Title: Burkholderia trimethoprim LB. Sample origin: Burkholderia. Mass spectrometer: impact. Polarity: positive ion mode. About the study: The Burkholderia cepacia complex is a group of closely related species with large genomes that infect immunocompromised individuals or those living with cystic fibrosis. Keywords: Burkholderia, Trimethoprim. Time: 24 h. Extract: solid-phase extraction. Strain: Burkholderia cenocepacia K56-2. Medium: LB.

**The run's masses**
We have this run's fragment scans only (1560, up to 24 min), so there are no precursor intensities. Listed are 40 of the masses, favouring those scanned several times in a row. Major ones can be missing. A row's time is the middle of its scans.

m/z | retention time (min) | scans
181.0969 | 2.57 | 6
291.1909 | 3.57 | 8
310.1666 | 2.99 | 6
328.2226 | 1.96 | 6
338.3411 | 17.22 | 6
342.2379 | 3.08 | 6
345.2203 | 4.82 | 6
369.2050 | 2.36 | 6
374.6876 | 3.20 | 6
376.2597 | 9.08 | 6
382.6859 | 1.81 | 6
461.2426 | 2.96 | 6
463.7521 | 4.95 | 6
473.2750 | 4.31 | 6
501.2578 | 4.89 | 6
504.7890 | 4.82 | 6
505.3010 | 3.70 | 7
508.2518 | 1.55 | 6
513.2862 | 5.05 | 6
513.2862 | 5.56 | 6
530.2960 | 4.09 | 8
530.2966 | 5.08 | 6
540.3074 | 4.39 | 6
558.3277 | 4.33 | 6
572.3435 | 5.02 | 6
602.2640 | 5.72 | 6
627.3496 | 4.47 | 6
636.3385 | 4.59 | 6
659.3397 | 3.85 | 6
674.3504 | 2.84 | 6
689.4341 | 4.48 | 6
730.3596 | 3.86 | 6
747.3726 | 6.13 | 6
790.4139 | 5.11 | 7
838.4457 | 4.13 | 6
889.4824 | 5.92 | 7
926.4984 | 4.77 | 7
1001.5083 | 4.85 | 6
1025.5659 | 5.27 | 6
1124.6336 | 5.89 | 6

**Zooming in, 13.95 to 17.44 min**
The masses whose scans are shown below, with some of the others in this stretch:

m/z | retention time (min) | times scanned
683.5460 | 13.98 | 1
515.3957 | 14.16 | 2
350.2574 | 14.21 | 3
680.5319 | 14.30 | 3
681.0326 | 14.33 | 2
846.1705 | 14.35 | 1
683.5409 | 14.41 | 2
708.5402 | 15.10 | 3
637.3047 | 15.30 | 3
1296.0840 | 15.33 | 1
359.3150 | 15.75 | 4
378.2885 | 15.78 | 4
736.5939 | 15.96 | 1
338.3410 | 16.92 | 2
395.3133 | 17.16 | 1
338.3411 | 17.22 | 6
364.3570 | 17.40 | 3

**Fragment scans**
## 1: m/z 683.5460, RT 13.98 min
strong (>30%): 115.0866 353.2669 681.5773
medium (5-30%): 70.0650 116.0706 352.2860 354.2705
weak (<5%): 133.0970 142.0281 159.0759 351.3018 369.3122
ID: Fragments with one fitting formula: 116.0706 C5H10NO2+, 115.0866 C5H11N2O+, 70.0650 C4H8N+. No formula scored well. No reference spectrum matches.

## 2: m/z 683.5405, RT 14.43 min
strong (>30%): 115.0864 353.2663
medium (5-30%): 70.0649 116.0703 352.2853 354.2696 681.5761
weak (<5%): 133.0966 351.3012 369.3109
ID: Composition C38H76NaO8+; not identified further. Estimated probability 0.91.

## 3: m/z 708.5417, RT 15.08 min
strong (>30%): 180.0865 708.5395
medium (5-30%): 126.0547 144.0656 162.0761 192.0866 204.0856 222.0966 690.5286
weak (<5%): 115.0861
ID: Level 3: C41H73NO8 | [M+H]+ | Bacteriohopanetetrol carbapseudopentose ether or isomer | CC(CCC(O)C(O)C(O)COC1C(N)C(O)C(O)C1(O)CO)C1CCC2(C)C1CCC1(C)C2CCC2C3(C)CCCC(C)(C)C3CCC21C.
Annotated peaks: m/z 708.5395 C41H74NO8+ precursor; m/z 690.5286 C41H72NO7+ (loss of H2O); m/z 222.0966 C8H16NO6+; m/z 204.0856 C8H14NO5+; m/z 180.0865 C6H14NO5+; m/z 162.0761 C6H12NO4+; m/z 144.0656 C6H10NO3+; m/z 126.0547 C6H8NO2+

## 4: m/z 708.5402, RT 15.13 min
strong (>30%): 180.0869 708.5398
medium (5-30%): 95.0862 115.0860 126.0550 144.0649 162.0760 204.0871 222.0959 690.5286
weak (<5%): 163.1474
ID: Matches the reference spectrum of Bacteriohopanetetrol carbapseudopentose ether. Formula C41H73NO8, ion [M+H]+, structure CC(CCC(O)C(O)C(O)COC1C(N)C(O)C(O)C1(O)CO)C1CCC2(C)C1CCC1(C)C2CCC2C3(C)CCCC(C)(C)C3CCC21C.
Annotated peaks: m/z 708.5398 C41H74NO8+ precursor; m/z 690.5286 C41H72NO7+ (loss of H2O); m/z 222.0959 C8H16NO6+ (*C(O)COC1C(N)C(O)C(O)C1(O)CO); m/z 204.0871 C8H14NO5+; m/z 180.0869 C6H14NO5+ (*OC1C(N)C(O)C(O)C1(O)CO); m/z 163.1474 C12H19+; m/z 162.0760 C6H12NO4+ (*C1C(N)C(O)C(O)C1(O)CO); m/z 144.0649 C6H10NO3+; m/z 126.0550 C6H8NO2+; m/z 95.0862 C7H11+

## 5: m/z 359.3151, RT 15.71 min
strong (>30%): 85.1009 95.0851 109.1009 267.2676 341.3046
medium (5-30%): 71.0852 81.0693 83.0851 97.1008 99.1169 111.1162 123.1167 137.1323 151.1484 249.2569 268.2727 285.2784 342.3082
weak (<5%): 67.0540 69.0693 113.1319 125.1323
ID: Tentative: MG 18:0 (C21H42O4, [M+H]+). (monoacylglycerol).
Annotated peaks: m/z 341.3046 C21H41O3+ (loss of H2O); m/z 285.2784 C18H37O2+ (loss of C3H6O2); m/z 267.2676 C18H35O+ (loss of C3H8O3); m/z 249.2569 C18H33+; m/z 151.1484 C11H19+; m/z 137.1323 C10H17+; m/z 125.1323 C9H17+; m/z 123.1167 C9H15+; m/z 111.1162 C8H15+; m/z 109.1009 C8H13+; m/z 99.1169 C7H15+; m/z 97.1008 C7H13+; m/z 95.0851 C7H11+; m/z 85.1009 C6H13+; m/z 83.0851 C6H11+; m/z 81.0693 C6H9+; m/z 71.0852 C5H11+; m/z 69.0693 C5H9+; m/z 67.0540 C5H7+

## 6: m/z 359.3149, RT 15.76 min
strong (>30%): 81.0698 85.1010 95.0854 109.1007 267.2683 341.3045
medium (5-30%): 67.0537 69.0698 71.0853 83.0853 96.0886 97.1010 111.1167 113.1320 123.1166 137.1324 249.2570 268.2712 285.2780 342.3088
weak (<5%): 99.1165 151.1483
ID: [M+H]+ of C21H42O4. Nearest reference: MG 18:0; the fit is partial.
Annotated peaks: m/z 341.3045 C21H41O3+ (loss of H2O); m/z 285.2780 C18H37O2+ (loss of C3H6O2); m/z 267.2683 C18H35O+ (loss of C3H8O3); m/z 249.2570 C18H33+; m/z 151.1483 C11H19+; m/z 137.1324 C10H17+; m/z 123.1166 C9H15+; m/z 111.1167 C8H15+; m/z 109.1007 C8H13+; m/z 99.1165 C7H15+; m/z 97.1010 C7H13+; m/z 95.0854 C7H11+; m/z 85.1010 C6H13+; m/z 83.0853 C6H11+; m/z 81.0698 C6H9+; m/z 71.0853 C5H11+; m/z 69.0698 C5H9+; m/z 67.0537 C5H7+

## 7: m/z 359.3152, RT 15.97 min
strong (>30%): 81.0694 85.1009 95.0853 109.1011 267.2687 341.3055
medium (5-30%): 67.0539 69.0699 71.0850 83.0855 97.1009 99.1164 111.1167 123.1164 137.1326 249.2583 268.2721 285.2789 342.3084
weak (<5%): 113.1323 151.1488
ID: Level 3: C21H42O4 | [M+H]+ | MG 18:0 or isomer. The spectrum gives chain length, not branching or attachment site.
Annotated peaks: m/z 341.3055 C21H41O3+ (loss of H2O); m/z 285.2789 C18H37O2+ (loss of C3H6O2); m/z 267.2687 C18H35O+ (loss of C3H8O3); m/z 249.2583 C18H33+; m/z 151.1488 C11H19+; m/z 137.1326 C10H17+; m/z 123.1164 C9H15+; m/z 111.1167 C8H15+; m/z 109.1011 C8H13+; m/z 99.1164 C7H15+; m/z 97.1009 C7H13+; m/z 95.0853 C7H11+; m/z 85.1009 C6H13+; m/z 83.0855 C6H11+; m/z 81.0694 C6H9+; m/z 71.0850 C5H11+; m/z 69.0699 C5H9+; m/z 67.0539 C5H7+

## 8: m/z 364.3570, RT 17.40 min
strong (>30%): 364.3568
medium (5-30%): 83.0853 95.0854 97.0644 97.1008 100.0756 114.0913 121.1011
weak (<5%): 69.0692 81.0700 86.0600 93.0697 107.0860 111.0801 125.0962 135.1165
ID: Ion C24H46NO+, likely [M+H]+ of C24H45NO; structure open. Estimated probability 0.74.
Annotated peaks: m/z 364.3568 C24H46NO+ precursor; m/z 135.1165 C10H15+; m/z 125.0962 C8H13O+; m/z 121.1011 C9H13+; m/z 114.0913 C6H12NO+; m/z 111.0801 C7H11O+; m/z 107.0860 C8H11+; m/z 100.0756 C5H10NO+; m/z 97.1008 C7H13+; m/z 97.0644 C6H9O+; m/z 95.0854 C7H11+; m/z 93.0697 C7H9+; m/z 86.0600 C4H8NO+; m/z 83.0853 C6H11+; m/z 81.0700 C6H9+; m/z 69.0692 C5H9+

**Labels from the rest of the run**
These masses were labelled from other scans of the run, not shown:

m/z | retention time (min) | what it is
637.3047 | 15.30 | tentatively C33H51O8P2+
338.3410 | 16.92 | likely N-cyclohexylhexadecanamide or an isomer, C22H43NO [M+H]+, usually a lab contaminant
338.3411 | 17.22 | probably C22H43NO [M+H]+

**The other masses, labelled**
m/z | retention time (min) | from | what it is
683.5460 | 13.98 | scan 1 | no label
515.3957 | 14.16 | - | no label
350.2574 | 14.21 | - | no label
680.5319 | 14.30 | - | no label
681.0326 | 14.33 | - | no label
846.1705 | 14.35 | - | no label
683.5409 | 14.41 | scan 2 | C38H76NaO8+
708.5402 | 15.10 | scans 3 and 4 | putatively Bacteriohopanetetrol carbapseudopentose ether, C41H73NO8 [M+H]+
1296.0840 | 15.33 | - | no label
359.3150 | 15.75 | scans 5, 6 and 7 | tentatively MG 18:0 or an isomer, C21H42O4 [M+H]+
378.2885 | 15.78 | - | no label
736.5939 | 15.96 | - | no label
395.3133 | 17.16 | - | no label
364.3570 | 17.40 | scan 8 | probably C24H45NO [M+H]+